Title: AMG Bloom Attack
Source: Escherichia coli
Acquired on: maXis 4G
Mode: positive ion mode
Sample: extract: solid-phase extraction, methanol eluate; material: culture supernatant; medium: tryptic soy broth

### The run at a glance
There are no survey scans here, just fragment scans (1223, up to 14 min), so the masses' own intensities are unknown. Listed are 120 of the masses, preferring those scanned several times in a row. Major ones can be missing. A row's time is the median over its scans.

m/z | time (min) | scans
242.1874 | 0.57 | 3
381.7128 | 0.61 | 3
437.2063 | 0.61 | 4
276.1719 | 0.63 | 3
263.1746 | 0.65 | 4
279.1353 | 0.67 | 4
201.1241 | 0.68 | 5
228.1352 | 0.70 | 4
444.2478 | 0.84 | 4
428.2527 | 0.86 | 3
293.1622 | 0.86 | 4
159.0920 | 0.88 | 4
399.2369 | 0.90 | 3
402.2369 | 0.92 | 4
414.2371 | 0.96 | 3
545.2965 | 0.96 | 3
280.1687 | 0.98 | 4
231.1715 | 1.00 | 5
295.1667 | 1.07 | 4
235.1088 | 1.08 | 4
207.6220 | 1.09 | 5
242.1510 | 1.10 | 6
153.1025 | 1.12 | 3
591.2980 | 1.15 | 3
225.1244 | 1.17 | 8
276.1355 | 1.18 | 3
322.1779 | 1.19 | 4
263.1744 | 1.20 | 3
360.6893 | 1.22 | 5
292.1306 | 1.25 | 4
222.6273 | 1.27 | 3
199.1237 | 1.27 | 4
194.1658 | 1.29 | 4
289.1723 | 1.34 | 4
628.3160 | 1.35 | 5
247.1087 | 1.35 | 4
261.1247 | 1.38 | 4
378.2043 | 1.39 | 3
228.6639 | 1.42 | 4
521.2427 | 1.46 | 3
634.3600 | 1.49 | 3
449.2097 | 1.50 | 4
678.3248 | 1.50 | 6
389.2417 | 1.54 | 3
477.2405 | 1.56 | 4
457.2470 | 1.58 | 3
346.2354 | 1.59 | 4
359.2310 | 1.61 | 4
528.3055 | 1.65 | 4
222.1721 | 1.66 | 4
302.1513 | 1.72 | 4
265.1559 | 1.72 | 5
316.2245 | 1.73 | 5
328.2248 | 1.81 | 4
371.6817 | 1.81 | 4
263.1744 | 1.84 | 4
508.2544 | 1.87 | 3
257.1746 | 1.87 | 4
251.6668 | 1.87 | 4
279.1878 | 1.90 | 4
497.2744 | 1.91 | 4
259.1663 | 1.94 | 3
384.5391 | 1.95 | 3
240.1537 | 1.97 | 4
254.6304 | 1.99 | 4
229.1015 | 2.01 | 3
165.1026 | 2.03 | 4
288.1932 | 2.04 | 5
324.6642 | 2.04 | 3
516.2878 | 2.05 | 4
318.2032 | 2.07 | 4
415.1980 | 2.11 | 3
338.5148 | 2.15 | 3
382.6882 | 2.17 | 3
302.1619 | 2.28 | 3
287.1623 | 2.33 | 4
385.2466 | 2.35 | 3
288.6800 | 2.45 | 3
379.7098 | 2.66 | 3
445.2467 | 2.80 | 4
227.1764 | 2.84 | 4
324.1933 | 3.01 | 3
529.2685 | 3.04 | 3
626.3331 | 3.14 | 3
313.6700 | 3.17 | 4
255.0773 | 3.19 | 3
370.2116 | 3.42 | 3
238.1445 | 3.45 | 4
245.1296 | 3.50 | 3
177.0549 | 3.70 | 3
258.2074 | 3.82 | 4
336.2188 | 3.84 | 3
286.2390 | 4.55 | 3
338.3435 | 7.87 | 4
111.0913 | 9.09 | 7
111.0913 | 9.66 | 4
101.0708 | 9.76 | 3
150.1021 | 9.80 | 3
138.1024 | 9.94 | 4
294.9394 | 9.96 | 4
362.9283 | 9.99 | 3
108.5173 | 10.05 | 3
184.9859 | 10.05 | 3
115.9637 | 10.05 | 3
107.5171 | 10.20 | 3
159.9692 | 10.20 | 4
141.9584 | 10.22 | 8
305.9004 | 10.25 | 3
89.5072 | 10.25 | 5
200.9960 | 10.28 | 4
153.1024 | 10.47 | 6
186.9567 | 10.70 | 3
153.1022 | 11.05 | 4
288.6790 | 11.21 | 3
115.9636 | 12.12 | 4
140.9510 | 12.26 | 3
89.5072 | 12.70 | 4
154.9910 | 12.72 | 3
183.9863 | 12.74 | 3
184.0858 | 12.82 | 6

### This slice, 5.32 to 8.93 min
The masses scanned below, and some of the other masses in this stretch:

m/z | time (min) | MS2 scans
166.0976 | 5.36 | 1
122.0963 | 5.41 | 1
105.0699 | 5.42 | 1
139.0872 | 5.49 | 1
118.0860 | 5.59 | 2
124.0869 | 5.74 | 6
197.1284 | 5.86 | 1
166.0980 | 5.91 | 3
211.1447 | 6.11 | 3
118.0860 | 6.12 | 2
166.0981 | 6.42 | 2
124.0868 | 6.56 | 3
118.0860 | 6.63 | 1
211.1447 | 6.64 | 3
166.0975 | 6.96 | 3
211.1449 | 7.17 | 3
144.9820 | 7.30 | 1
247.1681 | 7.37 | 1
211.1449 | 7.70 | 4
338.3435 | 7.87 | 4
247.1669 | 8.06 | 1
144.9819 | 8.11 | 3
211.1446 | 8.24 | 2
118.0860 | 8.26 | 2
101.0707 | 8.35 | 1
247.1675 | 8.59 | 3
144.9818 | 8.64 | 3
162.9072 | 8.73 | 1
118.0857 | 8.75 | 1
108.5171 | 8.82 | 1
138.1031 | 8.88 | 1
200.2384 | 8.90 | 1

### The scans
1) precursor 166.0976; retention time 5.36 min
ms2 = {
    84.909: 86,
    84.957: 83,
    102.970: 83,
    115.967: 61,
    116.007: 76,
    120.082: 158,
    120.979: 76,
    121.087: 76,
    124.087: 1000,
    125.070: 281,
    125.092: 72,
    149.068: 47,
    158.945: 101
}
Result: Likely formula C8H11N3O ([M+H]+, ion C8H12N3O+). This scan alone may not settle the call. (p = 0.75).
Peak formulas, by exact mass:
  125.070 C6H9N2O+ loss of C2H3N
  124.087 C6H10N3+ loss of C2H2O

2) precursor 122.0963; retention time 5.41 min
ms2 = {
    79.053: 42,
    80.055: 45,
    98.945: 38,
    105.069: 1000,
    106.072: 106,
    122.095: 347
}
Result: Ion formula C8H12N+; adduct and structure open. (p = 0.98). Likely class: Benzene and substituted derivatives. This scan alone may not settle the call.
Peak formulas, by exact mass:
  122.095 C8H12N+ (precursor)
  105.069 C8H9+ loss of NH3
  79.053 C6H7+ loss of C2H5N

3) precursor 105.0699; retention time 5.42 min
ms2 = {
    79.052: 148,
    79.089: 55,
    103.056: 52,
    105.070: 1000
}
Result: Tentative composition C8H9+.

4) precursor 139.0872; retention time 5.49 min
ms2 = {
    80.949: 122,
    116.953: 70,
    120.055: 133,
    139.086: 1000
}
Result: Tentative composition C7H11N2O+.

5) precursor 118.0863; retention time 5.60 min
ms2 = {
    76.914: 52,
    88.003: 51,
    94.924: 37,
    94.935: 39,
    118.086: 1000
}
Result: Tentative composition C5H12NO2+.

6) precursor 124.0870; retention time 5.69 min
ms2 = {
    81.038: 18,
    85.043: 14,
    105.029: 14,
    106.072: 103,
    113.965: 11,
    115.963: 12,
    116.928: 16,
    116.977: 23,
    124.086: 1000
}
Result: Ion formula C6H10N3+; adduct and structure open. This scan alone may not settle the call.

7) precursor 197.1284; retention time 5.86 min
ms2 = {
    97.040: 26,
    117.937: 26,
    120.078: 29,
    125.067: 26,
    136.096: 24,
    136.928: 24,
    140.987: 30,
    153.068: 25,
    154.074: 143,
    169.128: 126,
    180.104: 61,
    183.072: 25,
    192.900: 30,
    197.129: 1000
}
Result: Tentative composition C10H17N2O2+.

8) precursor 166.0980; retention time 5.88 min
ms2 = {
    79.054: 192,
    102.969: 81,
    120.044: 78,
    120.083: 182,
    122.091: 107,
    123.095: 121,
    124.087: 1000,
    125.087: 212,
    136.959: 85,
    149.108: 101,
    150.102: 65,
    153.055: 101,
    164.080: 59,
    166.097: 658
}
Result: Likely formula C8H11N3O ([M+H]+, ion C8H12N3O+). This scan alone may not settle the call. (p = 0.80).
Peak formulas, by exact mass:
  166.097 C8H12N3O+ (precursor)
  124.087 C6H10N3+ loss of C2H2O
  120.044 C7H6NO+ loss of CH6N2
  79.054 C6H7+ loss of C2H5N3O
Possible structures for C8H11N3O [M+H]+ (probability):
  N-(2,5-dimethylpyrimidin-4-yl)acetamide, CC(=O)Nc1nc(C)ncc1C (in silico) 7%
  CC(=O)Nc1cnc(C)nc1C (in silico) 3%
  CC(=O)Nc1nc(C)cnc1C (in silico) 3%
  other 87%

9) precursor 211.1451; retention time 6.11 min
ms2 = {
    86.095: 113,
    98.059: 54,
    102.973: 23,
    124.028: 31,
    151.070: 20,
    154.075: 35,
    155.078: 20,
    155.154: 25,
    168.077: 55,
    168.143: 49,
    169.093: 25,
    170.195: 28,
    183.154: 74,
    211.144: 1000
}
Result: Tentatively Cyclo(proline-leucine), CC(C)CC1NC(=O)C2CCCN2C1=O or a related isomer (C11H18N2O2, [M+H]+).

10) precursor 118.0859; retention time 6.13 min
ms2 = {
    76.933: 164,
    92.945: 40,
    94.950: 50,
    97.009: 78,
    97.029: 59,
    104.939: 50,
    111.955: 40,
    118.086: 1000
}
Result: Tentative composition C5H12NO2+.

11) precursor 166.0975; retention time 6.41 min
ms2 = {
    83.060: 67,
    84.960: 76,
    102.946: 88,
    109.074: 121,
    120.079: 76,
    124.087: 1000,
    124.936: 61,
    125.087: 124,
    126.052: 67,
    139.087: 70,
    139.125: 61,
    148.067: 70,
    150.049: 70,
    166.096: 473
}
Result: Likely formula C8H11N3O ([M+H]+, ion C8H12N3O+). This scan alone may not settle the call. (p = 0.90).
Peak formulas, by exact mass:
  166.096 C8H12N3O+ (precursor)
  139.087 C7H11N2O+ loss of HCN
  124.087 C6H10N3+ loss of C2H2O
  109.074 C6H9N2+ loss of C2H3NO
  83.060 C4H7N2+ loss of C4H5NO

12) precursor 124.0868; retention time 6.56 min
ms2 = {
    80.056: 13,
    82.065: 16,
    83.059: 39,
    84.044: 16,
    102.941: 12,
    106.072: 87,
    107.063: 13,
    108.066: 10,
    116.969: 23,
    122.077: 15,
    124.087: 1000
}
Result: Ion formula C6H10N3+; adduct and structure open. This scan alone may not settle the call.

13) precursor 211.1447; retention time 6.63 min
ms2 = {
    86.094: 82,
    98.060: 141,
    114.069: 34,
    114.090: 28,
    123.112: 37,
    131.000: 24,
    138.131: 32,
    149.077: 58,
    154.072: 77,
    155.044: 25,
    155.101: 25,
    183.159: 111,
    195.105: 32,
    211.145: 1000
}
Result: Tentatively Cyclo(proline-leucine), CC(C)CC1NC(=O)C2CCCN2C1=O or a related isomer (C11H18N2O2, [M+H]+).

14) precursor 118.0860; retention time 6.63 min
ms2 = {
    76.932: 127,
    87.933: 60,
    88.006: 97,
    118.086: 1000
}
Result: Tentative composition C5H12NO2+.

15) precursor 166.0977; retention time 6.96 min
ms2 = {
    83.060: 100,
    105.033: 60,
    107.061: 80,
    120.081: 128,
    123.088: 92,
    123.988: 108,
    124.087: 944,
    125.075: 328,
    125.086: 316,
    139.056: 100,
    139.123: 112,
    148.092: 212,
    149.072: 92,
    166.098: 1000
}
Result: Ion formula C8H12N3O+; adduct and structure open. This scan alone may not settle the call.

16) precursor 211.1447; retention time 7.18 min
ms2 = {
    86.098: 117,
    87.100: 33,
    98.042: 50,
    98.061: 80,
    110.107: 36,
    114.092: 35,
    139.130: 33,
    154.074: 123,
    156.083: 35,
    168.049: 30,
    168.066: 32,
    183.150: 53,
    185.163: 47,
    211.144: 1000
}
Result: Tentatively Cyclo(proline-leucine), CC(C)CC1NC(=O)C2CCCN2C1=O or a related isomer (C11H18N2O2, [M+H]+). (p = 0.63). Likely class: Carboxylic acids and derivatives.
Peak formulas, by exact mass:
  211.144 C11H19N2O2+ (precursor)
  183.150 C10H19N2O+ loss of CO
  114.092 C6H12NO+ loss of C5H7NO
  98.061 C5H8NO+ loss of C6H11NO
  86.098 C5H12N+ loss of C6H7NO2
Possible structures for C11H18N2O2 [M+H]+ (probability):
  Cyclo(proline-leucine), CC(C)CC1NC(=O)C2CCCN2C1=O 43%
  CCCCC1NC(=O)C2CCCN2C1=O 9%
  other 48%

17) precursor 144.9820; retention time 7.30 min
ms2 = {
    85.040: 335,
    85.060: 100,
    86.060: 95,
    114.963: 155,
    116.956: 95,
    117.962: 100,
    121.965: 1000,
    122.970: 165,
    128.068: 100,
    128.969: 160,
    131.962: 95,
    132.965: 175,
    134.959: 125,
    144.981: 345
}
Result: Tentative composition C5H2N2NaS+. This scan alone may not settle the call. Some main peaks are unassigned, so the spectrum may be mixed.

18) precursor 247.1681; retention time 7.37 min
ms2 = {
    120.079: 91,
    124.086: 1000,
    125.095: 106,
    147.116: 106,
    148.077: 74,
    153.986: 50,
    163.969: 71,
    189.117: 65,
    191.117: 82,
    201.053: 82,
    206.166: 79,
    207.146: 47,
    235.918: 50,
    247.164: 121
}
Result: Ion formula C12H19N6+; adduct and structure open. This scan alone may not settle the call. (p = 0.92).
Peak formulas, by exact mass:
  247.164 C12H19N6+ (precursor)
  124.086 C6H10N3+ loss of C6H9N3

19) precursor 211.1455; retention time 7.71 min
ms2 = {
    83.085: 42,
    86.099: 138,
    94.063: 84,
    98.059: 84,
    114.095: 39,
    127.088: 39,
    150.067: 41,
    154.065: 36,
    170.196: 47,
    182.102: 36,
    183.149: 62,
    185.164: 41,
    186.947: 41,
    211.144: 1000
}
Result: Ion formula C11H19N2O2+; adduct and structure open. This scan alone may not settle the call.

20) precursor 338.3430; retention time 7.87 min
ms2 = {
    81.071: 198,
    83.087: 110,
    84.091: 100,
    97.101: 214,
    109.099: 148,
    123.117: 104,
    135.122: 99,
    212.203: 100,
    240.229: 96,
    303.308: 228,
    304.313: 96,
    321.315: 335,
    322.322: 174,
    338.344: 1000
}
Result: Likely the lipid FA 22:1 amide (C22H43NO, [M+H]+).

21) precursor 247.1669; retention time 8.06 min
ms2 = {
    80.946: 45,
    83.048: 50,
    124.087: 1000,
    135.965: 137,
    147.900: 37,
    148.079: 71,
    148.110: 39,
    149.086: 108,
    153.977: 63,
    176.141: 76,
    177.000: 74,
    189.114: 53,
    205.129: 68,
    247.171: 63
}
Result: Ion formula C12H19N6+; adduct and structure open. This scan alone may not settle the call. (p = 0.97).
Peak formulas, by exact mass:
  189.114 C10H13N4+ loss of C2H6N2
  124.087 C6H10N3+ loss of C6H9N3

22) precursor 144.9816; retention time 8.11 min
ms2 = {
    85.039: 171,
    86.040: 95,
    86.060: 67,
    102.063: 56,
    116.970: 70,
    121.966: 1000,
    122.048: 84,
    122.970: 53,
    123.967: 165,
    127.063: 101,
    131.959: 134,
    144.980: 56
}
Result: Reads as inorganic or metal-containing ion. (p = 0.80)

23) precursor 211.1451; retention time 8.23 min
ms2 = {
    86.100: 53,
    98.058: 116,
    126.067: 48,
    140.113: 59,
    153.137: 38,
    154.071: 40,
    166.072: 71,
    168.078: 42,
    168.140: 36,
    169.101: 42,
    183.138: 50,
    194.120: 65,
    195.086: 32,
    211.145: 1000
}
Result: Ion formula C11H19N2O2+; adduct and structure open. This scan alone may not settle the call.

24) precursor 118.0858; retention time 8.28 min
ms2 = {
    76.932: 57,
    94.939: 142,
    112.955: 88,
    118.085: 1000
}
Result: Ion formula C5H12NO2+; adduct and structure open. This scan alone may not settle the call.

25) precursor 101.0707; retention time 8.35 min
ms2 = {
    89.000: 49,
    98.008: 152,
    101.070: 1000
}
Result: Tentative composition C4H9N2O+. This scan alone may not settle the call.

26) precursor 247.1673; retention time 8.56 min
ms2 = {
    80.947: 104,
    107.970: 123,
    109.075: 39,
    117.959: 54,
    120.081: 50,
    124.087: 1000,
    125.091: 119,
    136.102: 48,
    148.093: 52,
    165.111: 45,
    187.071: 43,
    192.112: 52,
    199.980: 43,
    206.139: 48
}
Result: Ion formula C12H19N6+; adduct and structure open. This scan alone may not settle the call. (p = 0.97).
Peak formulas, by exact mass:
  206.139 C10H16N5+ loss of C2H3N
  124.087 C6H10N3+ loss of C6H9N3
  120.081 C8H10N+ loss of C4H9N5

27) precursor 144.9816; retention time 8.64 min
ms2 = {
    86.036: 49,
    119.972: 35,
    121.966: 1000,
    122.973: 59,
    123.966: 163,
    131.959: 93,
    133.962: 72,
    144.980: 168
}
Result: Reads as inorganic or metal-containing ion. (p = 0.80)

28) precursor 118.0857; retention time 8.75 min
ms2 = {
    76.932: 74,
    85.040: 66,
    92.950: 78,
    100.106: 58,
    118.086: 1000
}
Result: Tentative composition C5H12NO2+.

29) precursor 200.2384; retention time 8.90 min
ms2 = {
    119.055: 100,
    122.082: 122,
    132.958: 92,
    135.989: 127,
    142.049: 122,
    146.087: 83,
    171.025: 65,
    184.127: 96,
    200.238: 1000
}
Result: Tentative composition C13H30N+. This scan alone may not settle the call.

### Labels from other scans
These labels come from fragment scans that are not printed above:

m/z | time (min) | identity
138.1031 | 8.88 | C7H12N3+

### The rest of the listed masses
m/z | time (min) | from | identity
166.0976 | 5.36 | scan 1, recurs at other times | probably C8H11N3O [M+H]+ (perhaps background, or a peak's tail)
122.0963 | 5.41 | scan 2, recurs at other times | probably C8H12N+ (perhaps background, or a peak's tail)
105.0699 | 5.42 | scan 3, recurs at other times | tentatively C8H9+ (perhaps background, or a peak's tail)
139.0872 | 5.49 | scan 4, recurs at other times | tentatively C7H11N2O+ (perhaps background, or a peak's tail)
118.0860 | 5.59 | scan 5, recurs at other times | tentatively C5H12NO2+ (perhaps background, or a peak's tail)
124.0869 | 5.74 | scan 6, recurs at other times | probably C6H10N3+ (perhaps background, or a peak's tail)
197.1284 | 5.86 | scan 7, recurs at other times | tentatively C10H17N2O2+ (perhaps background, or a peak's tail)
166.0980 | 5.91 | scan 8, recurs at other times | probably C8H11N3O [M+H]+ (perhaps background, or a peak's tail)
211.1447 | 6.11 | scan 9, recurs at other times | tentatively Cyclo(proline-leucine) or an isomer, C11H18N2O2 [M+H]+ (perhaps background, or a peak's tail)
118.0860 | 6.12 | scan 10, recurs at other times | tentatively C5H12NO2+ (perhaps background, or a peak's tail)
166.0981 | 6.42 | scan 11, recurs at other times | probably C8H11N3O [M+H]+ (perhaps background, or a peak's tail)
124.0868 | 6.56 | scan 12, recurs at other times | probably C6H10N3+ (perhaps background, or a peak's tail)
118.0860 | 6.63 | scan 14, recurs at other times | tentatively C5H12NO2+ (perhaps background, or a peak's tail)
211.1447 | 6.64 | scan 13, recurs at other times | tentatively Cyclo(proline-leucine) or an isomer, C11H18N2O2 [M+H]+ (perhaps background, or a peak's tail)
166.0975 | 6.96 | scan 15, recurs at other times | probably C8H12N3O+ (perhaps background, or a peak's tail)
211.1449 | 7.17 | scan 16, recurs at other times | tentatively Cyclo(proline-leucine) or an isomer, C11H18N2O2 [M+H]+ (perhaps background, or a peak's tail)
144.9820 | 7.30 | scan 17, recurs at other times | tentatively C5H2N2NaS+ (the spectrum may be mixed) (perhaps background, or a peak's tail)
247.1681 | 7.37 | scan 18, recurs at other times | probably C12H19N6+ (perhaps background, or a peak's tail)
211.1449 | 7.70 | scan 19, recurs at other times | probably C11H19N2O2+ (perhaps background, or a peak's tail)
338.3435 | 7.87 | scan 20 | likely FA 22:1 amide, C22H43NO [M+H]+, usually a lab contaminant
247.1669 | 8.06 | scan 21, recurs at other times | probably C12H19N6+ (perhaps background, or a peak's tail)
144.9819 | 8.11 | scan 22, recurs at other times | probably an inorganic or metal-containing ion (perhaps background, or a peak's tail)
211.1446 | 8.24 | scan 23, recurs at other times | probably C11H19N2O2+ (perhaps background, or a peak's tail)
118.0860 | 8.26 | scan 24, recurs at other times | probably C5H12NO2+ (perhaps background, or a peak's tail)
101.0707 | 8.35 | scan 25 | tentatively C4H9N2O+
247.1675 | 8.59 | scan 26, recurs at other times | probably C12H19N6+ (perhaps background, or a peak's tail)
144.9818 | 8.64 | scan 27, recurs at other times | probably an inorganic or metal-containing ion (perhaps background, or a peak's tail)
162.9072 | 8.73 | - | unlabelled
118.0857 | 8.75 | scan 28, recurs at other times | tentatively C5H12NO2+ (perhaps background, or a peak's tail)
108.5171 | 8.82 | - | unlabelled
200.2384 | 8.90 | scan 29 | tentatively C13H30N+